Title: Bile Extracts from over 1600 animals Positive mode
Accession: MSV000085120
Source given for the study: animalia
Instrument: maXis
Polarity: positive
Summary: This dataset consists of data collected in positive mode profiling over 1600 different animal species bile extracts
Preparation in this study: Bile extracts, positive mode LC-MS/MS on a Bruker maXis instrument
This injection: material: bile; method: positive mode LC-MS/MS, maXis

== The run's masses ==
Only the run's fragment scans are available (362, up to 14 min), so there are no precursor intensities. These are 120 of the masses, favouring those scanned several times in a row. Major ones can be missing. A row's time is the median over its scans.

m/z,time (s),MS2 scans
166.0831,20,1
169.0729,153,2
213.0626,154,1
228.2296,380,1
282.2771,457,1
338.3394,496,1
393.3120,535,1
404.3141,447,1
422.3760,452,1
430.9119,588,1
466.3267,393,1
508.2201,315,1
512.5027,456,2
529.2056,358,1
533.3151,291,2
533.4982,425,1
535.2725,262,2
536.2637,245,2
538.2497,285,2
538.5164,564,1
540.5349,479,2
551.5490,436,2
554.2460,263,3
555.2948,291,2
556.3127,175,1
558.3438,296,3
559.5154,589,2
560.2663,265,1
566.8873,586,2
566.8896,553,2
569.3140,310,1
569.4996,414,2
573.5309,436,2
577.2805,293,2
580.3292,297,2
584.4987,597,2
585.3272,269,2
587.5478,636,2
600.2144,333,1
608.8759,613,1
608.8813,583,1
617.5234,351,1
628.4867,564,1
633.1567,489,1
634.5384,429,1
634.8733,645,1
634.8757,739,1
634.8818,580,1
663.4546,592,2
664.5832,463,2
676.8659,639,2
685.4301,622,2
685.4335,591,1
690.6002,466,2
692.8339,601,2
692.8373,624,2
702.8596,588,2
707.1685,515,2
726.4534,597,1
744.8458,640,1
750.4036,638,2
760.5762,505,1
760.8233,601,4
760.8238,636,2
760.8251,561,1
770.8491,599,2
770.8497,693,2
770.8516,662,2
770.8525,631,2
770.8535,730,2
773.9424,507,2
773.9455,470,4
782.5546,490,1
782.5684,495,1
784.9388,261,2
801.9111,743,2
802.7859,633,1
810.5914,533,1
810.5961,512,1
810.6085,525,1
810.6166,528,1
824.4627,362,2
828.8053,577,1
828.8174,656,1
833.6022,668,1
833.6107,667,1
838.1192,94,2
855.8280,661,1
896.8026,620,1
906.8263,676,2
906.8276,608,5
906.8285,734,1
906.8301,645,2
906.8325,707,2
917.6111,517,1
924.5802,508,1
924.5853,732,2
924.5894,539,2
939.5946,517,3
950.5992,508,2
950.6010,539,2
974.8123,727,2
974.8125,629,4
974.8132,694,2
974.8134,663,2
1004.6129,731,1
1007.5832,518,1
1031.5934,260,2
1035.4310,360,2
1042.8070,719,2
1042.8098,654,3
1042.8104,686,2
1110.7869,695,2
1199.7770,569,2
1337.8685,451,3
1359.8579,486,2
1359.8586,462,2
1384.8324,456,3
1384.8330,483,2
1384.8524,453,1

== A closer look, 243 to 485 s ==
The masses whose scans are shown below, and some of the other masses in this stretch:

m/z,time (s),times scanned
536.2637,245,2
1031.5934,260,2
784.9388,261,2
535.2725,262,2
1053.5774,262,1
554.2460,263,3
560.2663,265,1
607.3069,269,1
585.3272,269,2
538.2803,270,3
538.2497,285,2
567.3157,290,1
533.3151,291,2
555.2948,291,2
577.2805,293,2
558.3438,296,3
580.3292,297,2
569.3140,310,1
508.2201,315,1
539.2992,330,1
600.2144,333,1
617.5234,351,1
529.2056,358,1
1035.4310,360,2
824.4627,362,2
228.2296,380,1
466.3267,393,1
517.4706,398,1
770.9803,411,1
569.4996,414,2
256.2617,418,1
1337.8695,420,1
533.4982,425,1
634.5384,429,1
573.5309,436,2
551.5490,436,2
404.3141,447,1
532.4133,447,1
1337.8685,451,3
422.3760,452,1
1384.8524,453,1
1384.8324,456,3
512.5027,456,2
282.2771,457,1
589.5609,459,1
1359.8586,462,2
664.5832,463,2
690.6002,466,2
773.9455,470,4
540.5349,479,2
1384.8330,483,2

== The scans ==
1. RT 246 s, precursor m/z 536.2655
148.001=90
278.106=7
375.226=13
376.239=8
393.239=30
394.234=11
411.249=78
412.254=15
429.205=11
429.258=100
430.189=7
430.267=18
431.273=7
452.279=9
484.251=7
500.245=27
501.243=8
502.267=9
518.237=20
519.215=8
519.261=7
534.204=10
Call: Ion C26H43NNaO7S+, likely [M+Na]+ of C26H43NO7S; structure open. Confidence 0.93. Class: Steroids and steroid derivatives.
Peaks: 429.258 C24H38NaO5+ (loss of C2H5NO2S) | 278.106 C11H20NO5S+ | 148.001 C5H3NNaO3+
Chance of each structure for C26H43NO7S [M+Na]+: 7-oxo-taurodeoxycholate, CC(CCC(=O)NCCS(=O)(=O)O)C1CCC2C3C(=O)CC4CC(O)CCC4(C)C3CC(O)C12C 0.26 | other 0.74

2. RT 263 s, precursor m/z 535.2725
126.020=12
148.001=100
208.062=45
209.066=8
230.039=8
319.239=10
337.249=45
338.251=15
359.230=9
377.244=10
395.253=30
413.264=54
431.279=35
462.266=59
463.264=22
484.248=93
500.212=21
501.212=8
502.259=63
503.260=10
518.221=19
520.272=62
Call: Ion formula probably C27H44NaO7S+. This ion alone may not settle the call. Confidence 0.72.
Peaks: 395.253 C24H36NaO3+ (loss of C3H8O4S)

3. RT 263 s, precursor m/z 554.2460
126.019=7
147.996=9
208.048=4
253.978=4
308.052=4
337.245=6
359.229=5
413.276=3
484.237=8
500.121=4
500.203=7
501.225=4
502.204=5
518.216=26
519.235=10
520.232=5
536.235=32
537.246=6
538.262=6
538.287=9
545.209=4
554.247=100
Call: Ion formula probably C29H36N3O8+. A better scan would help confirm this.

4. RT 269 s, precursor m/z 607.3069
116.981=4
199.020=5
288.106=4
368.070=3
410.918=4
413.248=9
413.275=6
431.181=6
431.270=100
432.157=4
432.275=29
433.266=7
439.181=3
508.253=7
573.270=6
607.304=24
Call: Composition C30H48NaO11+; not identified further. Some main peaks are unassigned, so the spectrum may be mixed.

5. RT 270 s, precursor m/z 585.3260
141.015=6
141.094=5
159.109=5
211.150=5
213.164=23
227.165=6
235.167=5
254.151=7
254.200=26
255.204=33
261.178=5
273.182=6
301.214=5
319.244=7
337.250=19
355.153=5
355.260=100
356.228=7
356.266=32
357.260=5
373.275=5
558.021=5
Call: Likely Cholic acid glucuronide, CC(CCC(=O)O)C1CCC2C3C(O)CC4CC(OC5OC(C(=O)O)C(O)C(O)C5O)CCC4(C)C3CC(O)C12C or a close isomer (C30H48O11, [M+H]+). Confidence 0.88. Class: Steroids and steroid derivatives.
Peaks: 373.275 C24H37O3+ | 355.260 C24H35O2+ | 319.244 C24H31+ | 301.214 C20H29O2+ | 273.182 C18H25O2+ | 235.167 C15H23O2+ | 227.165 C13H23O3+ | 213.164 C16H21+

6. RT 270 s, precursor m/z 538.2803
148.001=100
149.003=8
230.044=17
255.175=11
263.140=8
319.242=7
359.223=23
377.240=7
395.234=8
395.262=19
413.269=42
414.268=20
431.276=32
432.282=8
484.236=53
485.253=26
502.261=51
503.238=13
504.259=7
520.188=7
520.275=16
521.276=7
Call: Likely CC(CCC(=O)NCCS(=O)(=O)O)C1C(O)CC2C3C(O)CC4CC(O)CCC4(C)C3CCC21C or a close isomer (C26H45NO7S, [M+Na]+). Confidence 0.74. Class: Steroids and steroid derivatives.
Peaks: 148.001 C5H3NNaO3+
Chance of each structure for C26H45NO7S [M+Na]+: CC(CCC(=O)NCCS(=O)(=O)O)C1C(O)CC2C3C(O)CC4CC(O)CCC4(C)C3CCC21C 0.26 | Taurocholic acid, CC(CCC(=O)NCCS(=O)(=O)O)C1CCC2C3C(O)CC4CC(O)CCC4(C)C3CC(O)C12C 0.08 | CC(CCC(=O)NCCS(=O)(=O)O)C1CCC2C3CC(O)C4CC(O)CCC4(C)C3CC(O)C12C 0.06 | other 0.60

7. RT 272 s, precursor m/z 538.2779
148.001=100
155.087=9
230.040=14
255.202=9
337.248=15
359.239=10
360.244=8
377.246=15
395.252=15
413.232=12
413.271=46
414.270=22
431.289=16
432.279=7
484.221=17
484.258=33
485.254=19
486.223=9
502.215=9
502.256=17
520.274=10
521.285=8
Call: Likely Taurocholic acid, CC(CCC(=O)NCCS(=O)(=O)O)C1CCC2C3C(O)CC4CC(O)CCC4(C)C3CC(O)C12C or a close isomer (C26H45NO7S, [M+Na]+). Confidence 0.83. Class: Steroids and steroid derivatives.
Peaks: 520.274 C26H43NNaO6S+ (loss of H2O) | 432.279 C22H42NO5S+ (loss of C4H3NaO2) | 414.270 C22H40NO4S+ (loss of C4H5NaO3) | 337.248 C22H34NaO+ | 155.087 C7H16NaS+
Chance of each structure for C26H45NO7S [M+Na]+: Taurocholic acid, CC(CCC(=O)NCCS(=O)(=O)O)C1CCC2C3C(O)CC4CC(O)CCC4(C)C3CC(O)C12C 0.20 | CC(CCC(=O)NCCS(=O)(=O)O)C1C(O)CC2C3C(O)CC4CC(O)CCC4(C)C3CCC21C 0.09 | CC(CCC(=O)NCCS(=O)(=O)O)C1CCC2C3C(O)CC4CC(O)CCC4(C)C3C(O)CC12C 0.04 | other 0.67

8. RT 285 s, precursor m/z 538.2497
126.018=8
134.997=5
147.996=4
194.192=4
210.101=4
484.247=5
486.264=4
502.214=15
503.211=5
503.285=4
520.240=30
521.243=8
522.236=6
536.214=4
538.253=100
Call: Precursor loses H2O to 520.240, H2O + NH3 to 503.211. No formula scored well. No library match.

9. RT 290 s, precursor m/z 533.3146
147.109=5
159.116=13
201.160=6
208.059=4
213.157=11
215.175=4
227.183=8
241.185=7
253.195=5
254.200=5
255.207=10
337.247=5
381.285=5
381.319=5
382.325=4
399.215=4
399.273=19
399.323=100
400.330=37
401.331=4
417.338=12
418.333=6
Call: Composition C27H49O8S+; not identified further. Some main peaks are unassigned, so the spectrum may be mixed.

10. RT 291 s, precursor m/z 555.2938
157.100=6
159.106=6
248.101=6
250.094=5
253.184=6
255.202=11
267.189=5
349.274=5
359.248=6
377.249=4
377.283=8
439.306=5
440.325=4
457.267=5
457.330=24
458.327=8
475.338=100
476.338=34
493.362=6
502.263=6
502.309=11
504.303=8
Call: Ion C27H48NaO8S+, likely [M+Na]+ of C27H48O8S; structure open. Confidence 0.80. Class: Steroids and steroid derivatives.
Peaks: 475.338 C27H48NaO5+ (loss of SO3) | 457.330 C27H46NaO4+ (loss of H2O4S)

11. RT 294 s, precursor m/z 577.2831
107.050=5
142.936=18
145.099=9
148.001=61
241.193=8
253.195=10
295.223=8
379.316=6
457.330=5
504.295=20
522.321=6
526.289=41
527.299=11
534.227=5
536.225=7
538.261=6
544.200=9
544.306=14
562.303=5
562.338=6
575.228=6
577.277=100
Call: Appears at about the same time as scan 10, and together they fit one molecule, C27H48O8S, as [M+Na]+ there and [M+2Na-H]+ here. From this scan alone: Ion formula probably C29H46NaO8S+. This ion alone may not settle the call. Confidence 0.60.
Peaks: 527.299 C29H44NaO7+ (loss of H2OS) | 457.330 C27H46NaO4+ (loss of C2O4S) | 295.223 C16H32NaO3+ | 107.050 C7H7O+

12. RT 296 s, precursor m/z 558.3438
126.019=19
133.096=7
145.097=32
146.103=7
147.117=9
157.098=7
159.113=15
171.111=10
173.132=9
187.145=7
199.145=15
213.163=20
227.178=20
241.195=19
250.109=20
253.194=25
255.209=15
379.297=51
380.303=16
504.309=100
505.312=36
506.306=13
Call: Tentatively CC(CCCC(C)C1CCC2C3C(O)CC4CC(O)CCC4(C)C3CC(O)C12C)C(=O)NCCS(=O)(=O)O or a related isomer (C29H51NO7S, [M+H]+). Confidence 0.51. Class: Steroids and steroid derivatives.
Peaks: 380.303 C19H42NO6+ (loss of C10H10OS) | 379.297 C27H39O+ | 255.209 C19H27+ | 253.194 C19H25+ | 241.195 C18H25+ | 227.178 C17H23+ | 213.163 C16H21+ | 173.132 C13H17+ | 147.117 C11H15+ | 126.019 C5H4NO3+
Chance of each structure for C29H51NO7S [M+H]+: CC(CCCC(C)C1CCC2C3C(O)CC4CC(O)CCC4(C)C3CC(O)C12C)C(=O)NCCS(=O)(=O)O 0.27 | CC(CCCC(C)C1C(O)CC2C3C(O)CC4CC(O)CCC4(C)C3CCC21C)C(=O)NCCS(=O)(=O)O (in silico) 0.06 | CC(CCCC(C)C1CCC2C3C(O)CC4CC(O)CC(O)C4(C)C3CCC12C)C(=O)NCCS(=O)(=O)O 0.05 | other 0.62

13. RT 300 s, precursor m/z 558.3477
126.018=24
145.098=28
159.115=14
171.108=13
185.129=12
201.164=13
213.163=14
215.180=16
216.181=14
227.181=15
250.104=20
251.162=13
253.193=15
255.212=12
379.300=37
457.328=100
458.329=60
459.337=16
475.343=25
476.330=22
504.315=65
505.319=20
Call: Ion C29H52NO7S+, likely [M+H]+ of C29H51NO7S; structure open. Confidence 0.79. Class: Steroids and steroid derivatives. A better scan would help confirm this.
Peaks: 504.315 C29H46NO4S+ (loss of 3 H2O) | 457.328 C29H45O4+ | 253.193 C19H25+ | 251.162 C15H23O3+ | 227.181 C14H27S+ | 215.180 C16H23+ | 213.163 C16H21+ | 201.164 C15H21+ | 159.115 C12H15+ | 126.018 C5H4NO3+
Chance of each structure for C29H51NO7S [M+H]+: CC(CCC(O)C(C)C1CCC2C3CCC4CC(O)CCC4(C)C3CC(O)C12C)C(=O)NCCS(=O)(=O)O (in silico) 0.06 | CC(CCC(O)C(C)C1CCC2C3C(O)CC4CC(O)CCC4(C)C3CCC12C)C(=O)NCCS(=O)(=O)O (in silico) 0.04 | CC(CCCC(C)C1CCC2C3C(O)CC4CC(O)CCC4(C)C3CC(O)C12C)C(=O)NCCS(=O)(=O)O 0.03 | other 0.87

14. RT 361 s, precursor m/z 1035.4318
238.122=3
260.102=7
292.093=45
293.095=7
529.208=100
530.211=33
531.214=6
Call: Composition C64H60N4NaO8+; not identified further. Some main peaks are unassigned, so the spectrum may be mixed.

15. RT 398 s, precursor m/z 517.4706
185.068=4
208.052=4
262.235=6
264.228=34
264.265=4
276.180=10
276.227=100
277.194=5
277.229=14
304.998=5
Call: Ion formula probably C31H62N2NaO2+. This ion alone may not settle the call. Confidence 0.72.
Peaks: 276.227 C16H31NNaO+ | 264.265 C16H35NNa+ | 264.228 C15H31NNaO+

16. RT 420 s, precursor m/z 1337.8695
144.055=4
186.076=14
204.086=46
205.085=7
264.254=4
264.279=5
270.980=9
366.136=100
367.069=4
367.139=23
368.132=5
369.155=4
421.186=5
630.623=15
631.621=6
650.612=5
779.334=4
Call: Ion formula probably C68H125N2O23+. Confidence 0.70.
Peaks: 368.132 C17H22NO8+ | 205.085 C12H13O3+ | 204.086 C8H14NO5+ | 186.076 C8H12NO4+

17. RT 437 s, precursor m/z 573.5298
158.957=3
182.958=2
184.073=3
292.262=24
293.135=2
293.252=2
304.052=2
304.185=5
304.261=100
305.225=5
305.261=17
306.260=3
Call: Ion C35H70N2NaO2+, likely [M+Na]+ of C35H70N2O2; structure open. This ion alone may not settle the call. Confidence 0.83.

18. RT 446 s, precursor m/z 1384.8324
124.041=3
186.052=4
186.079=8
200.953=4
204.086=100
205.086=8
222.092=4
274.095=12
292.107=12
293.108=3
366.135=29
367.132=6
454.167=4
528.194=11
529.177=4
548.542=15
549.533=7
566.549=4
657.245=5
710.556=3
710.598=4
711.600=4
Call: Ion C67H122N3O26+, likely [M+H]+ of C67H121N3O26; structure open. Confidence 0.76. Class: Sphingolipids.
Peaks: 292.107 C17H14N3O2+ | 274.095 C17H12N3O+ | 205.086 C12H13O3+ | 204.086 C8H14NO5+
Chance of each structure for C67H121N3O26 [M+H]+: GM2 d18:0/18:1, CCCCCCC=CCCCCCCCCCC(=O)NC(COC1OC(CO)C(OC2OC(CO)C(OC3OC(CO)C(O)C(O)C3NC(C)=O)C(OC3(C(=O)O)CC(O)C(NC(C)=O)C(C(O)C(O)CO)O3)C2O)C(O)C1O)C(O)CCCCCCCCCCCCCCC 0.29 | GM2 d18:1/18:0, CCCCCCCCCCCCCC=CC(O)C(COC1OC(CO)C(OC2OC(CO)C(OC3OC(CO)C(O)C(O)C3NC(C)=O)C(OC3(C(=O)O)CC(O)C(NC(C)=O)C(C(O)C(O)CO)O3)C2O)C(O)C1O)NC(=O)CCCCCCCCCCCCCCCCC 0.23 | GM2 d20:0/16:1, CCCCCCC=CCCCCCCCC(=O)NC(COC1OC(CO)C(OC2OC(CO)C(OC3OC(CO)C(O)C(O)C3NC(C)=O)C(OC3(C(=O)O)CC(O)C(NC(C)=O)C(C(O)C(O)CO)O3)C2O)C(O)C1O)C(O)CCCCCCCCCCCCCCCCC 0.07 | other 0.41

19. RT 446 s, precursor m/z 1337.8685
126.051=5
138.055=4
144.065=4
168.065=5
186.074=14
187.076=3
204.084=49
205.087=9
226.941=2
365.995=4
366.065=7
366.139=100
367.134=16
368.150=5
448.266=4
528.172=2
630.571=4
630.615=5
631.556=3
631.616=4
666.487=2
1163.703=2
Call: Ion formula probably C68H125N2O23+. Confidence 0.70.
Peaks: 368.150 C21H22NO5+ | 366.139 C14H24NO10+ | 366.065 C12H16NO12+ | 365.995 C10H8NO14+ | 186.074 C8H12NO4+ | 168.065 C8H10NO3+ | 144.065 C6H10NO3+

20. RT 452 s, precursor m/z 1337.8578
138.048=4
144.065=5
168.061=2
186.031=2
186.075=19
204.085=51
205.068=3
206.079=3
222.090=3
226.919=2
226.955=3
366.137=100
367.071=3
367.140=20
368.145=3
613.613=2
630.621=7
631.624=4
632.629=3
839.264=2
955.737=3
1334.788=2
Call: Ion formula probably C68H125N2O23+. Confidence 0.70.
Peaks: 366.137 C14H24NO10+ | 204.085 C8H14NO5+ | 186.075 C8H12NO4+ | 144.065 C6H10NO3+

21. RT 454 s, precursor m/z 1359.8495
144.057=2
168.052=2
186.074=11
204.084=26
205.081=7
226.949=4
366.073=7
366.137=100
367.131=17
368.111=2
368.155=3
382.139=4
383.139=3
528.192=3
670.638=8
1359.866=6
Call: Ion formula probably C70H123N2O23+. Confidence 0.73.
Peaks: 366.137 C14H24NO10+ | 205.081 C7H13N2O5+ | 186.074 C8H12NO4+

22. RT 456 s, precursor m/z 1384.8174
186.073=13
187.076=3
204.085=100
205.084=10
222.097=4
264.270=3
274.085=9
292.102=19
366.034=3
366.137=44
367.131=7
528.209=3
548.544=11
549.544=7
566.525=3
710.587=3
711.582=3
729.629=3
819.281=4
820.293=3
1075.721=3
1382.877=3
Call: Ion formula probably C67H122N3O26+. Confidence 0.59.
Peaks: 292.102 C11H18NO8+ | 222.097 C8H16NO6+ | 204.085 C8H14NO5+ | 186.073 C3H12N3O6+
Chance of each structure for C67H121N3O26 [M+H]+: GM2 d18:1/18:0, CCCCCCCCCCCCCC=CC(O)C(COC1OC(CO)C(OC2OC(CO)C(OC3OC(CO)C(O)C(O)C3NC(C)=O)C(OC3(C(=O)O)CC(O)C(NC(C)=O)C(C(O)C(O)CO)O3)C2O)C(O)C1O)NC(=O)CCCCCCCCCCCCCCCCC 0.39 | GM2 d18:0/18:1, CCCCCCC=CCCCCCCCCCC(=O)NC(COC1OC(CO)C(OC2OC(CO)C(OC3OC(CO)C(O)C(O)C3NC(C)=O)C(OC3(C(=O)O)CC(O)C(NC(C)=O)C(C(O)C(O)CO)O3)C2O)C(O)C1O)C(O)CCCCCCCCCCCCCCC 0.03 | other 0.58

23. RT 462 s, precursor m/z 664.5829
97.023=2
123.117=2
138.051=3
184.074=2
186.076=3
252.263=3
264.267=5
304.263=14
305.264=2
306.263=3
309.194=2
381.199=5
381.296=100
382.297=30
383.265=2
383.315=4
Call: Ranked ion formulas (unconfirmed): C41H78NO5+, score 0.53. The first would be C41H74O5 as [M+NH4]+. If C41H78NO5+: assigned product ions: 383.315 C23H43O4+, 381.296 C23H41O4+, 304.263 C20H34NO+, 264.267 C18H34N+. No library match.

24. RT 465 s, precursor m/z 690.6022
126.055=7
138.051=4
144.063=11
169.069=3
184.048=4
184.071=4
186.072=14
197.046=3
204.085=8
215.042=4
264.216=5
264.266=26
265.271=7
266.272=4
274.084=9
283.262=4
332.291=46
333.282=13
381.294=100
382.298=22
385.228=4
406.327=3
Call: Ion formula probably C43H80NO5+. Some main peaks are unassigned, so the spectrum may be mixed.

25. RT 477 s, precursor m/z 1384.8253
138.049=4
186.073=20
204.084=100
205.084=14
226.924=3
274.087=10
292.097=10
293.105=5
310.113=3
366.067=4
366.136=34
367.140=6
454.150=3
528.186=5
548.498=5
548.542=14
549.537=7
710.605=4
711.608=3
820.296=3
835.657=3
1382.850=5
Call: Ion C67H122N3O26+, likely [M+H]+ of C67H121N3O26; structure open. Confidence 0.87. Class: Sphingolipids.
Peaks: 204.084 C8H14NO5+ | 186.073 C3H12N3O6+
Chance of each structure: GM2 d18:1/18:0, CCCCCCCCCCCCCC=CC(O)C(COC1OC(CO)C(OC2OC(CO)C(OC3OC(CO)C(O)C(O)C3NC(C)=O)C(OC3(C(=O)O)CC(O)C(NC(C)=O)C(C(O)C(O)CO)O3)C2O)C(O)C1O)NC(=O)CCCCCCCCCCCCCCCCC as [M+H]+ 0.29 | GM2 d20:0/16:1, CCCCCCCCCC=CCCCCC(=O)NC(COC1OC(CO)C(OC2OC(CO)C(OC3OC(CO)C(O)C(O)C3NC(C)=O)C(OC3(C(=O)O)CC(O)C(NC(C)=O)C(C(O)C(O)CO)O3)C2O)C(O)C1O)C(O)CCCCCCCCCCCCCCCCC as [M+H]+ 0.16 | GM2 t18:0/18:0, CCCCCCCCCCCCCCCCCC(=O)NC(COC1OC(CO)C(OC2OC(CO)C(OC3OC(CO)C(O)C(O)C3NC(C)=O)C(OC3(C(=O)O)CC(O)C(NC(C)=O)C(C(O)C(O)CO)O3)C2O)C(O)C1O)C(O)C(O)CCCCCCCCCCCCCC as [M+H-H2O]+ 0.04 | other 0.51

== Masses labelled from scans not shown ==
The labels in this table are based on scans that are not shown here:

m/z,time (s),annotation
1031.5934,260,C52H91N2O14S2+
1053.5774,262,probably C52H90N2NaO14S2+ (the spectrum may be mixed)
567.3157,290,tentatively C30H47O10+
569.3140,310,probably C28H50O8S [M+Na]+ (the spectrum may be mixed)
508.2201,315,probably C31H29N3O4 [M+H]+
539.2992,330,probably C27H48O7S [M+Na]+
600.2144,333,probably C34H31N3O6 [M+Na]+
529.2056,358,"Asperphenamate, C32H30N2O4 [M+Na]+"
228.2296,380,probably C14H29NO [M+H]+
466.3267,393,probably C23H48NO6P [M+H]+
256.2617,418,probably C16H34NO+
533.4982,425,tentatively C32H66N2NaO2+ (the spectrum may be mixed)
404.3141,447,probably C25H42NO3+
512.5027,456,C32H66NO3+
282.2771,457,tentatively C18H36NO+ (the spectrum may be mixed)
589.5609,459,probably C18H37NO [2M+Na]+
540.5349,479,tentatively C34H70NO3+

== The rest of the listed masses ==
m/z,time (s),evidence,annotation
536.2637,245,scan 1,probably C26H43NO7S [M+Na]+
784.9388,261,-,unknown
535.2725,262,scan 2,tentatively C27H44NaO7S+
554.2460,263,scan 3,tentatively C29H36N3O8+
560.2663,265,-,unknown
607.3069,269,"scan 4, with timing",probably [M+Na]+ of the molecule that gives 585.3272 (likely Cholic acid glucuronide or an isomer)
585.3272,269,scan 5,"likely Cholic acid glucuronide or an isomer, C30H48O11 [M+H]+"
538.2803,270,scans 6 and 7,"likely CC(CCC(=O)NCCS(=O)(=O)O)C1C(O)CC2C3C(O)CC4CC(O)CCC4(C)C3CCC21C or an isomer, C26H45NO7S [M+Na]+"
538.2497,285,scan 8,unknown
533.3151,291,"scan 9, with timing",probably [M+H]+ of the molecule that gives 555.2948 (C27H48O8S)
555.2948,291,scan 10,probably C27H48O8S [M+Na]+
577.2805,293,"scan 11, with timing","tentatively C29H46NaO8S+, though it may just be [M+2Na-H]+ of the molecule that gives 555.2948 (C27H48O8S)"
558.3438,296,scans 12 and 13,"tentatively CC(CCCC(C)C1CCC2C3C(O)CC4CC(O)CCC4(C)C3CC(O)C12C)C(=O)NCCS(=O)(=O)O or an isomer, C29H51NO7S [M+H]+"
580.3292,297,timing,probably [M+Na]+ of the molecule that gives 558.3438 (C29H51NO7S)
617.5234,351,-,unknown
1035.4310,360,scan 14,probably C64H60N4NaO8+ (the spectrum may be mixed)
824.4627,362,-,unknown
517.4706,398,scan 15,tentatively C31H62N2NaO2+
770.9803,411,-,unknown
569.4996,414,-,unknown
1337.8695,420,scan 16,tentatively C68H125N2O23+
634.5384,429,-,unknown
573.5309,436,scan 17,probably C35H70N2O2 [M+Na]+
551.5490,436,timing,probably [M+H]+ of the molecule that gives 573.5309 (C35H70N2O2)
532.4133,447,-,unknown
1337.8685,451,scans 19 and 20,tentatively C68H125N2O23+
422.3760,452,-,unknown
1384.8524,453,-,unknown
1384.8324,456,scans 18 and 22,probably C67H121N3O26 [M+H]+
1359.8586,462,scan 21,tentatively C70H123N2O23+
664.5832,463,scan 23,unknown
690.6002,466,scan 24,tentatively C43H80NO5+ (the spectrum may be mixed)
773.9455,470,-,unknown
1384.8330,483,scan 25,probably C67H121N3O26 [M+H]+

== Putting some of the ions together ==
- At 269 s, 2 masses probably come from one molecule, likely Cholic acid glucuronide or an isomer (C30H48O11): 585.3272 [M+H]+ and 607.3069 [M+Na]+.
- At 291 s, 2 masses probably come from one molecule, C27H48O8S: 555.2948 [M+Na]+ and 533.3151 [M+H]+.
- At 296 s, 2 masses probably come from one molecule, tentatively CC(CCCC(C)C1CCC2C3C(O)CC4CC(O)CCC4(C)C3CC(O)C12C)C(=O)NCCS(=O)(=O)O or an isomer (C29H51NO7S): 558.3438 [M+H]+ and 580.3292 [M+Na]+.
- At 436 s, 2 masses probably come from one molecule, C35H70N2O2: 573.5309 [M+Na]+ and 551.5490 [M+H]+.